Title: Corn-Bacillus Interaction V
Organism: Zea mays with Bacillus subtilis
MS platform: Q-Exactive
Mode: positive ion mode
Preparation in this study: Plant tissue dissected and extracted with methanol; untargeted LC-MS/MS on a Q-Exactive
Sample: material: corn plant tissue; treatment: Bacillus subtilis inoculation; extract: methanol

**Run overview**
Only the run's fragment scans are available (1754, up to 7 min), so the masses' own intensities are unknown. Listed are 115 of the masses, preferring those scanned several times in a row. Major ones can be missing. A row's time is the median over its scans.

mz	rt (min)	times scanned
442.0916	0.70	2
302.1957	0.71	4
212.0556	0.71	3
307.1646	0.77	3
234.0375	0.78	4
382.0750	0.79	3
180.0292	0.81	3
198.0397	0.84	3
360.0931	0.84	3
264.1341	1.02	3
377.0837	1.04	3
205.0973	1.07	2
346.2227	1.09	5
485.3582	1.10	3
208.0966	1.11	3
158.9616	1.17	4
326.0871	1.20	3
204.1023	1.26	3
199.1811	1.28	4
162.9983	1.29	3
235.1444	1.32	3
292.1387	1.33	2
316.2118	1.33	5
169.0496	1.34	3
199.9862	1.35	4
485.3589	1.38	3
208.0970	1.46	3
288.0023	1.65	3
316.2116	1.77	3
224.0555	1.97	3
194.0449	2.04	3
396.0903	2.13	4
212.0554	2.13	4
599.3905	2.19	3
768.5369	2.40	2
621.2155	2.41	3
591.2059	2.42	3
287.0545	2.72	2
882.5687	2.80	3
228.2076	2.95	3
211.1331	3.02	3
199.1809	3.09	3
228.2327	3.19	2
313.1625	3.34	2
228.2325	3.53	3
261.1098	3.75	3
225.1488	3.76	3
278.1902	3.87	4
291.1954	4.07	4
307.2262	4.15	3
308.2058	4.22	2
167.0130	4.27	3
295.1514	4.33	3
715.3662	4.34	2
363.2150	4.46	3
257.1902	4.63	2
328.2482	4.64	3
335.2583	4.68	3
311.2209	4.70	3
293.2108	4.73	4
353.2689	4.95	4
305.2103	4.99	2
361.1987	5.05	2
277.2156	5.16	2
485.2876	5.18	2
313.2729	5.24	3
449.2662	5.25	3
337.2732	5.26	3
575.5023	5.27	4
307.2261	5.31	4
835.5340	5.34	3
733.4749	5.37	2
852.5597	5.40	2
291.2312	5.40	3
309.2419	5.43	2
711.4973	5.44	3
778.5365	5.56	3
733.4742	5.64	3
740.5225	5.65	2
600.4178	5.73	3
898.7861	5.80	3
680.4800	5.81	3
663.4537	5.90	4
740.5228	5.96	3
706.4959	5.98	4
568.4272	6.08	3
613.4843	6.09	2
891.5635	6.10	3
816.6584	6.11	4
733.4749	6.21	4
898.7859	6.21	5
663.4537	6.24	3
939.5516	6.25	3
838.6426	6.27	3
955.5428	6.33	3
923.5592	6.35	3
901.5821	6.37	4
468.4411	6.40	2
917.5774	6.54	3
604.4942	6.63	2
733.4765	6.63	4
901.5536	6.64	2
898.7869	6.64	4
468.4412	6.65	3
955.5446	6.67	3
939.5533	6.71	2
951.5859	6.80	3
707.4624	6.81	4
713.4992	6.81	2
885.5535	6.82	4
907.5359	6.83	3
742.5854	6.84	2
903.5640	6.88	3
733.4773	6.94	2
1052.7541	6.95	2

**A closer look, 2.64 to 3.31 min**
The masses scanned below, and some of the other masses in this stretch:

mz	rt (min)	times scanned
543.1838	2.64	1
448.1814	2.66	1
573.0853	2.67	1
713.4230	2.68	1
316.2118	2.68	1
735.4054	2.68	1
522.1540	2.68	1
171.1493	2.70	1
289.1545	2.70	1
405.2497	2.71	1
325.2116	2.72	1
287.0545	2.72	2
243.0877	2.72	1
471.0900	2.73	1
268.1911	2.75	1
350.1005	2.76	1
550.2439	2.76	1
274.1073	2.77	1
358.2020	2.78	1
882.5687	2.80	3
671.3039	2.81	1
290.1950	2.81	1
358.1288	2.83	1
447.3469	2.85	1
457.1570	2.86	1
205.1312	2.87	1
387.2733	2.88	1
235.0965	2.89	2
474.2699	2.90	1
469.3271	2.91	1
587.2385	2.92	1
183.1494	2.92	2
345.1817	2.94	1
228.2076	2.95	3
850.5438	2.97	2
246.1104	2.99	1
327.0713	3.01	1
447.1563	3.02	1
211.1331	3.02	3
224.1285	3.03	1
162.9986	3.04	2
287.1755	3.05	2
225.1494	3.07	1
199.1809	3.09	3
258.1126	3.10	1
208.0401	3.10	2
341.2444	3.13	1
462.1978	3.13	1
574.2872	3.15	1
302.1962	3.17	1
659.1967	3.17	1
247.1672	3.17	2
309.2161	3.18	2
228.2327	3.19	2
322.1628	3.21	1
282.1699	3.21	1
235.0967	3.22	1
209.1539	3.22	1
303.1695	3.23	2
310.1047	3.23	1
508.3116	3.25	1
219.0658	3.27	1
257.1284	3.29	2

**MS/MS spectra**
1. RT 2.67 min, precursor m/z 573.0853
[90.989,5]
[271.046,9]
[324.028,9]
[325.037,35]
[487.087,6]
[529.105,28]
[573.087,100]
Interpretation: Tentatively Quercetin 3-O-malonylglucoside, O=C(O)CC(=O)OCC1OC(Oc2c(-c3ccc(O)c(O)c3)oc3cc(O)cc(O)c3c2=O)C(O)C(O)C1O or a related isomer (C24H22O15, [M+Na]+). This scan alone may not settle the call. Estimated probability 0.54.
Candidates for C24H22O15 [M+Na]+, with the chance of each:
  0.04 O=C(O)CC(=O)OC1C(Oc2c(-c3ccc(O)c(O)c3)oc3cc(O)cc(O)c3c2=O)OC(CO)C(O)C1O
  0.04 Quercetin 3-O-malonylglucoside, O=C(O)CC(=O)OCC1OC(Oc2c(-c3ccc(O)c(O)c3)oc3cc(O)cc(O)c3c2=O)C(O)C(O)C1O
  0.04 COC(=O)C(=O)OCC1OC(Oc2c(-c3ccc(O)c(O)c3)oc3cc(O)cc(O)c3c2=O)C(O)C(O)C1O
  0.88 other
Fragment ions:
  m/z 271.046 C11H11O8+
  m/z 325.037 C8H14NaO12+
  m/z 573.087 precursor

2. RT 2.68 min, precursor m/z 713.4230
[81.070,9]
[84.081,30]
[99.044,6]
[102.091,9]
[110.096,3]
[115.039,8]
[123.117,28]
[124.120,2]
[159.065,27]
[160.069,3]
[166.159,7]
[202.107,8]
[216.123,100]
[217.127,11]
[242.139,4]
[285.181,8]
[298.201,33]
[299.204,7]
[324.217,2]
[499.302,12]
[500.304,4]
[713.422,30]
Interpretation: Ion formula probably C36H61N2O12+. Estimated probability 0.67.
Fragment ions:
  m/z 81.070 C6H9+
  m/z 84.081 C5H10N+
  m/z 99.044 C5H7O2+
  m/z 102.091 C5H12NO+
  m/z 115.039 C5H7O3+
  m/z 123.117 C9H15+
  m/z 159.065 C7H11O4+
  m/z 166.159 C11H20N+
  m/z 202.107 C9H16NO4+
  m/z 216.123 C10H18NO4+
  m/z 242.139 C12H20NO4+
  m/z 285.181 C14H25N2O4+
  m/z 298.201 C16H28NO4+
  m/z 499.302 C25H43N2O8+
  m/z 713.422 precursor

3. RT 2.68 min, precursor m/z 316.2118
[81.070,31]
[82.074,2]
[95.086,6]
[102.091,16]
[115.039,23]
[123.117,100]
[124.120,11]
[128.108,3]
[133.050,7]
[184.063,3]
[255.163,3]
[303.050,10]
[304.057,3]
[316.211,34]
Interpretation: C16H30NO5+; most likely C16H29NO5 as [M+H]+. No structure assigned. Estimated probability 0.87.
Candidates for C16H29NO5 [M+H]+, with the chance of each:
  0.16 COC(=O)CCC(=O)OC1CC(C)(C)N(CCO)C(C)(C)C1 (in silico)
  0.06 COC(=O)CCC(=O)OCCN1C(C)(C)CC(O)CC1(C)C
  0.78 other
Fragment ions:
  m/z 81.070 C6H9+
  m/z 95.086 C7H11+
  m/z 102.091 C5H12NO+
  m/z 115.039 C5H7O3+
  m/z 123.117 C9H15+
  m/z 133.050 C5H9O4+
  m/z 316.211 precursor

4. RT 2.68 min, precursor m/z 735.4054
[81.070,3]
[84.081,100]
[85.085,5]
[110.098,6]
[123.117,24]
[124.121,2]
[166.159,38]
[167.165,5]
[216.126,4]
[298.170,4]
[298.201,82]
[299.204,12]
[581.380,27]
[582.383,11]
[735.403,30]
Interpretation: Fragments with one fitting formula: 166.159 C11H20N+, 123.117 C9H15+, 84.081 C5H10N+.

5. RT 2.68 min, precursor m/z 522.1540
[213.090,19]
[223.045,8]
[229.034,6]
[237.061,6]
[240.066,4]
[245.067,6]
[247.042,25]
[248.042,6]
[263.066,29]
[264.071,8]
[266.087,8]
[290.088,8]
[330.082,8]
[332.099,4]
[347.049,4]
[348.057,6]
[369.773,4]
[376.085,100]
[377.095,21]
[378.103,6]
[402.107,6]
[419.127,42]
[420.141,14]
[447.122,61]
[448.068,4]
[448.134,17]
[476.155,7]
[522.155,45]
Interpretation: Ranked ion formulas (unconfirmed): C23H28N3O9S+, score 0.12. Losses from the precursor: C2H5NO2 to 447.122.

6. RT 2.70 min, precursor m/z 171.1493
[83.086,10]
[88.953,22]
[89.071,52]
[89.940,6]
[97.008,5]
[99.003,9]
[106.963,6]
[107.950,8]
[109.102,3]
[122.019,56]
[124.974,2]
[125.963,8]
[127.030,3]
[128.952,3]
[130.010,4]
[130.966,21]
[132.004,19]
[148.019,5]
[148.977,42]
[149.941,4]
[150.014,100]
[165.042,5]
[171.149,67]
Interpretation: Ion formula probably C9H19N2O+. May be an in-source fragment. Much of the strong signal is not assigned to this ion.

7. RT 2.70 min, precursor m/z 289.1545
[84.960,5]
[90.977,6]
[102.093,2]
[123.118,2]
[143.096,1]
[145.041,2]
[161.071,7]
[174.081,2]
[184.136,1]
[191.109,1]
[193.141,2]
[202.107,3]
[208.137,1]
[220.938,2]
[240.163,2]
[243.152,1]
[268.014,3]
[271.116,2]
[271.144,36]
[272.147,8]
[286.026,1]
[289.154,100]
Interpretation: Ion formula probably C16H21N2O3+. This spectrum alone may not be enough to confirm it. Estimated probability 0.64.
Fragment ions:
  m/z 161.071 C9H9N2O+
  m/z 271.144 C16H19N2O2+ (H2O lost)
  m/z 289.154 precursor

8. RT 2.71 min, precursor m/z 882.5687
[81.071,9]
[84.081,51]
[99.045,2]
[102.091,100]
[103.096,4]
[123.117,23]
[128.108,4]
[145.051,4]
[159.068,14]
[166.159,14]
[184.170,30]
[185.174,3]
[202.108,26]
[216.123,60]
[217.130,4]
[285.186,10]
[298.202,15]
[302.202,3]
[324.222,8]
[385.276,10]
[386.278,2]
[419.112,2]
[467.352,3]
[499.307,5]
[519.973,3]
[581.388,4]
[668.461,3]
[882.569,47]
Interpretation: Fragments with one fitting formula: 166.159 C11H20N+, 123.117 C9H15+, 102.091 C5H12NO+, 84.081 C5H10N+.

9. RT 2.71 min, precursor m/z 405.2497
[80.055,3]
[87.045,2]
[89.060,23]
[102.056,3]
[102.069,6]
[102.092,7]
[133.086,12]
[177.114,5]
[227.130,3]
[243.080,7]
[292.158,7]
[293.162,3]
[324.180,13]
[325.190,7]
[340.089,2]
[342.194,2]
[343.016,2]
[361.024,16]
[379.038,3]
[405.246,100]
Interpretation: Fragments with one fitting formula: 133.086 C6H13O3+, 102.056 C4H8NO2+, 89.060 C4H9O2+, 87.045 C4H7O2+.

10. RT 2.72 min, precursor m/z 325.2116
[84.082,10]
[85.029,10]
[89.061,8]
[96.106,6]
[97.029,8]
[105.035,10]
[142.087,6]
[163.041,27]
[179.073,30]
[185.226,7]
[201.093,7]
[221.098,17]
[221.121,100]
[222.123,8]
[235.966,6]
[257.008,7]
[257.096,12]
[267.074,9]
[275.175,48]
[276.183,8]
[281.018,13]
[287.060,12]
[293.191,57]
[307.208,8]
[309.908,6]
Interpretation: Fragments with one fitting formula: 142.087 C7H12NO2+, 97.029 C5H5O2+, 85.029 C4H5O2+.

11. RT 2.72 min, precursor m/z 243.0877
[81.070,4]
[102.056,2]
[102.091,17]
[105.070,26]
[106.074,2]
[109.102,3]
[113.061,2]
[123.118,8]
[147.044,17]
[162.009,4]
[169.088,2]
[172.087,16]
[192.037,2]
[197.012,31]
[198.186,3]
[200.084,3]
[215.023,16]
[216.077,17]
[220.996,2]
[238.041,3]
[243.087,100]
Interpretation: Ion formula probably C12H11N4O2+.

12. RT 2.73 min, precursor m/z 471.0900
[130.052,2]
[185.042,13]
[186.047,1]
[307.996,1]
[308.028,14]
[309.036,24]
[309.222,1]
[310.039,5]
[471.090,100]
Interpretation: Likely Kaempferol-3-O-glucoside, O=c1c(OC2OC(CO)C(O)C(O)C2O)c(-c2ccc(O)cc2)oc2cc(O)cc(O)c12 or a close isomer (C21H20O11, [M+Na]+). Estimated probability 0.82.
Fragment ions:
  m/z 185.042 C6H10NaO5+
  m/z 308.028 C15H9NaO6+•
  m/z 309.036 C15H10NaO6+
  m/z 471.090 precursor

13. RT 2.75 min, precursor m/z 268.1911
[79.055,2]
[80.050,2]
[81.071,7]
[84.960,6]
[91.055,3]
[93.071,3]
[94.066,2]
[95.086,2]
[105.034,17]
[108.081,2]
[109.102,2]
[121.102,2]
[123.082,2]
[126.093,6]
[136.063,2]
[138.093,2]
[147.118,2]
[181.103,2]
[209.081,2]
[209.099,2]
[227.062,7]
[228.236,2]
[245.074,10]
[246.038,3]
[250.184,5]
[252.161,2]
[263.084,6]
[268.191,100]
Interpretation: Ion formula probably C15H26NO3+.

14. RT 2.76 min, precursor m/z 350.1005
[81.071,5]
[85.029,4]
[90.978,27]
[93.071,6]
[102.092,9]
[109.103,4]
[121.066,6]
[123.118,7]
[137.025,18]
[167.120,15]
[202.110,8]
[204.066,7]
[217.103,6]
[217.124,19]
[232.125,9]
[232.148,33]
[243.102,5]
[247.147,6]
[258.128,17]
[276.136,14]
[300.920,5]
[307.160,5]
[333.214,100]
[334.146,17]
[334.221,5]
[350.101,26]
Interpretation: Ion formula probably C18H17NNaO5+. This scan alone may not settle the call. Much of the strong signal is not assigned to this ion.

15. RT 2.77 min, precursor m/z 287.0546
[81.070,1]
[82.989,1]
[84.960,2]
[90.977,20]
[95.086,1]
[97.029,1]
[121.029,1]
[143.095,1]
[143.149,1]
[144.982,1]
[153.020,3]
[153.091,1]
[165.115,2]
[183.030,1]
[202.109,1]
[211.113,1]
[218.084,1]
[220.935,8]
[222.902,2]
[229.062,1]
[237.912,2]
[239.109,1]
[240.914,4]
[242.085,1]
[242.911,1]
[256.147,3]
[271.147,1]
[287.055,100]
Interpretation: Ion formula C15H11O6+; adduct and structure open. This scan alone may not settle the call.

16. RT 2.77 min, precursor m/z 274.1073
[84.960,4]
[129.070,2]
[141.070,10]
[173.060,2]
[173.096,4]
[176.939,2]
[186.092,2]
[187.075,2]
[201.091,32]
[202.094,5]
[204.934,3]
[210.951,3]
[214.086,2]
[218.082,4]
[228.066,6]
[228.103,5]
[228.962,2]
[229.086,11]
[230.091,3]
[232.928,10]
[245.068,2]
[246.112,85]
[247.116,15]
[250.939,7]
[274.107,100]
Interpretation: C15H16NO4+; most likely C15H15NO4 as [M+H]+. No structure assigned. Estimated probability 0.95.
Fragment ions:
  m/z 141.070 C11H9+
  m/z 173.096 C12H13O+
  m/z 201.091 C13H13O2+ (C2H3NO2 lost)
  m/z 218.082 C12H12NO3+ (C3H4O lost)
  m/z 228.066 C13H10NO3+ (C2H6O lost)
  m/z 228.103 C14H14NO2+ (CH2O2 lost)
  m/z 229.086 C14H13O3+ (CH3NO lost)
  m/z 246.112 C14H16NO3+ (CO lost)
  m/z 274.107 precursor

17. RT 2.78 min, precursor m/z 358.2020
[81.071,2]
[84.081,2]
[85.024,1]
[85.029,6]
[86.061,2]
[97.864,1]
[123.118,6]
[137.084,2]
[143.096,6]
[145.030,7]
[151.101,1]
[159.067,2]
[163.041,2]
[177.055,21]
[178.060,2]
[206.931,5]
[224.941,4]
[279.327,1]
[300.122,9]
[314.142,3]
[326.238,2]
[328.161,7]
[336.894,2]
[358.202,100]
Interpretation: Ion formula probably C21H28NO4+. Estimated probability 0.61.
Fragment ions:
  m/z 81.071 C6H9+
  m/z 84.081 C5H10N+
  m/z 85.029 C4H5O2+
  m/z 86.061 C4H8NO+
  m/z 137.084 C8H11NO+•
  m/z 159.067 C10H9NO+•
  m/z 177.055 C10H9O3+
  m/z 300.122 C17H18NO4+ (C4H10 lost)
  m/z 358.202 precursor

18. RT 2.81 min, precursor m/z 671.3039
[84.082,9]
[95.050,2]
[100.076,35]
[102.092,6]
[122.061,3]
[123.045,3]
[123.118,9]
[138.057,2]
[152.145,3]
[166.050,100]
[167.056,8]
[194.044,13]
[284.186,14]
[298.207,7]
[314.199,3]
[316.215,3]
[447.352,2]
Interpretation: Fragments with one fitting formula: 102.092 C5H12NO+, 100.076 C5H10NO+, 84.082 C5H10N+.

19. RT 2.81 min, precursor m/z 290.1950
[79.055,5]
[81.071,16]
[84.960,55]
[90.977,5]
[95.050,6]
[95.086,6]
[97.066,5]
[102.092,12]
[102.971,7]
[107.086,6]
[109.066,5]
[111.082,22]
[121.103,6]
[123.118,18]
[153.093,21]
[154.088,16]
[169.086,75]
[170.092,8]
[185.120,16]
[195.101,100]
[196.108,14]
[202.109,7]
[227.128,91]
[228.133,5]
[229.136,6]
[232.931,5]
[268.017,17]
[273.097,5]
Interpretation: C14H28NO5+; most likely C14H24O5 as [M+NH4]+. No structure assigned.

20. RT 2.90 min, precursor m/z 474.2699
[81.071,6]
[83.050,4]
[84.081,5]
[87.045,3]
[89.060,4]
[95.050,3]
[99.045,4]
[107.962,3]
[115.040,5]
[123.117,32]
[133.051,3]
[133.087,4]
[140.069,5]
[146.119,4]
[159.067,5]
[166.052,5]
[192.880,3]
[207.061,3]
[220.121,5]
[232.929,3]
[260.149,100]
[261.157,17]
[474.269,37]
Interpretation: C23H40NO9+; most likely C23H39NO9 as [M+H]+. No structure assigned. Estimated probability 0.90.
Candidates for C23H39NO9 [M+H]+, with the chance of each:
  0.22 COC(=O)CCC(=O)OCCOCCN1C(C)(C)CC(OC(=O)CCC(=O)OC)CC1(C)C (in silico)
  0.78 other
Fragment ions:
  m/z 81.071 C6H9+
  m/z 84.081 C5H10N+
  m/z 115.040 C5H7O3+
  m/z 123.117 C9H15+
  m/z 260.149 C12H22NO5+
  m/z 474.269 precursor

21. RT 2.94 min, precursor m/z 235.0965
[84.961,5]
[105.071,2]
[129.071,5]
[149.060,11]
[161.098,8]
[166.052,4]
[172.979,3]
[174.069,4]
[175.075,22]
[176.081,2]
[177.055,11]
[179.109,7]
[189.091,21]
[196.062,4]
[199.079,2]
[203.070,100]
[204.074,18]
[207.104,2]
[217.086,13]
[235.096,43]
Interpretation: C13H15O4+; most likely C13H14O4 as [M+H]+. No structure assigned. Estimated probability 0.92.
Fragment ions:
  m/z 149.060 C9H9O2+ (C4H6O2 lost)
  m/z 175.075 C11H11O2+ (C2H4O2 lost)
  m/z 177.055 C10H9O3+ (C3H6O lost)
  m/z 189.091 C12H13O2+ (CH2O2 lost)
  m/z 203.070 C12H11O3+ (CH4O lost)
  m/z 217.086 C13H13O3+ (H2O lost)
  m/z 235.096 precursor

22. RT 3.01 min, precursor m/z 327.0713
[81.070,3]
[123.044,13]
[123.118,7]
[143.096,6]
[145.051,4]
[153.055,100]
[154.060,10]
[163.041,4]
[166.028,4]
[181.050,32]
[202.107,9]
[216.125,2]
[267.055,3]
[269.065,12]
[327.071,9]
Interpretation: Fragments with one fitting formula: 153.055 C8H9O3+, 123.044 C7H7O2+.

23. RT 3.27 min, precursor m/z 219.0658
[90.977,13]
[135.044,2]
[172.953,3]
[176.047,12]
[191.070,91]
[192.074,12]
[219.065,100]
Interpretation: C12H11O4+; most likely C12H10O4 as [M+H]+. No structure assigned. Estimated probability 0.97.
Candidates for C12H10O4 [M+H]+, with the chance of each:
  0.09 4-hydroxy-7-methoxy-3-methylnaphthalene-1,2-dione, COc1ccc2c(c1)C(=O)C(=O)C(C)=C2O
  0.05 5-hydroxy-2-methoxy-7-methylnaphthalene-1,4-dione, COC1=CC(=O)c2c(O)cc(C)cc2C1=O
  0.04 8-Hydroxy-2-methoxy-6-methyl-1,4-naphthoquinone, COC1=CC(=O)c2cc(C)cc(O)c2C1=O
  0.82 other
Fragment ions:
  m/z 176.047 C10H8O3+•
  m/z 191.070 C11H11O3+ (CO lost)
  m/z 219.065 precursor

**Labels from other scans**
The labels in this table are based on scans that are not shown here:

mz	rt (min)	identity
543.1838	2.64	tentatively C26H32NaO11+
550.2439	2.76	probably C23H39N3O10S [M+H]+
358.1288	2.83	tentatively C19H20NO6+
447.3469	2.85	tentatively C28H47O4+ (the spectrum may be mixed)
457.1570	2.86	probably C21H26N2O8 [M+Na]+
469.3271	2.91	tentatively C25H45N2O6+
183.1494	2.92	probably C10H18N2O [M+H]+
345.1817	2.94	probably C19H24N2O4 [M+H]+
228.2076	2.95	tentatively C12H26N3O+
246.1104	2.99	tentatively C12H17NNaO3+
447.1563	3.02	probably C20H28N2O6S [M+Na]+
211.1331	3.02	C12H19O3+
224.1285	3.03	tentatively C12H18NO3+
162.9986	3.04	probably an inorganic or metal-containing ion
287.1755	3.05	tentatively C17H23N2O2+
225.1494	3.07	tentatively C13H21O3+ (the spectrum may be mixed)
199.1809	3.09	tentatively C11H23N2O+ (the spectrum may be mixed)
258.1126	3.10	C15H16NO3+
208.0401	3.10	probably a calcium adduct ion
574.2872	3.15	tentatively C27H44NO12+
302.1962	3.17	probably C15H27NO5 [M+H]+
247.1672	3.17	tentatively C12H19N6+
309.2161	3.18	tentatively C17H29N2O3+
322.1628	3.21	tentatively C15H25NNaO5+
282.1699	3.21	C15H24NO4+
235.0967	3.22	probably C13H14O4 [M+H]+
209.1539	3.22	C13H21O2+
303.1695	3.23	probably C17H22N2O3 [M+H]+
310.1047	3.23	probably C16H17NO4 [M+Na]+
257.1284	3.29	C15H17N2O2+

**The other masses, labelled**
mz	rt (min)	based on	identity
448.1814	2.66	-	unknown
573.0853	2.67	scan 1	tentatively Quercetin 3-O-malonylglucoside or an isomer, C24H22O15 [M+Na]+
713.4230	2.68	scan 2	tentatively C36H61N2O12+
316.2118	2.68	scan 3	probably C16H29NO5 [M+H]+
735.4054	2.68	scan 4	unknown
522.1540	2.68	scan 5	unknown
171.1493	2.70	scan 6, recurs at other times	tentatively C9H19N2O+ (the spectrum may be mixed) (perhaps background, or a peak's tail)
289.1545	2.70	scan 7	tentatively C16H21N2O3+
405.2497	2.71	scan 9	unknown
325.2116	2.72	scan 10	unknown
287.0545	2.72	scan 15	probably C15H11O6+
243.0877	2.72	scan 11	tentatively C12H11N4O2+
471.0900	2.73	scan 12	likely Kaempferol-3-O-glucoside or an isomer, C21H20O11 [M+Na]+
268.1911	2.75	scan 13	tentatively C15H26NO3+
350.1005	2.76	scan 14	tentatively C18H17NNaO5+ (the spectrum may be mixed)
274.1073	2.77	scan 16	probably C15H15NO4 [M+H]+
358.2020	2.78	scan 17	tentatively C21H28NO4+
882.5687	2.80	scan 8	unknown
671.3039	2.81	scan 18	unknown
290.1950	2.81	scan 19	probably C14H24O5 [M+NH4]+
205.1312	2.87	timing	probably [M+Na]+ of the molecule that gives 183.1494 (C10H18N2O)
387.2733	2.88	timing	probably [2M+Na]+ of the molecule that gives 183.1494 (C10H18N2O)
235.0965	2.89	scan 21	probably C13H14O4 [M+H]+
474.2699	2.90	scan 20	probably C23H39NO9 [M+H]+
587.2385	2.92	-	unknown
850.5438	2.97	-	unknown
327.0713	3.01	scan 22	unknown
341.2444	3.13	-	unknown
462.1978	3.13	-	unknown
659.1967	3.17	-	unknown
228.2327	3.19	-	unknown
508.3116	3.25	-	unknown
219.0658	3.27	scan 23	probably C12H10O4 [M+H]+

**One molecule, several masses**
- At 2.92 min, 3 masses probably come from one molecule, C10H18N2O: 183.1494 [M+H]+, 205.1312 [M+Na]+ and 387.2733 [2M+Na]+.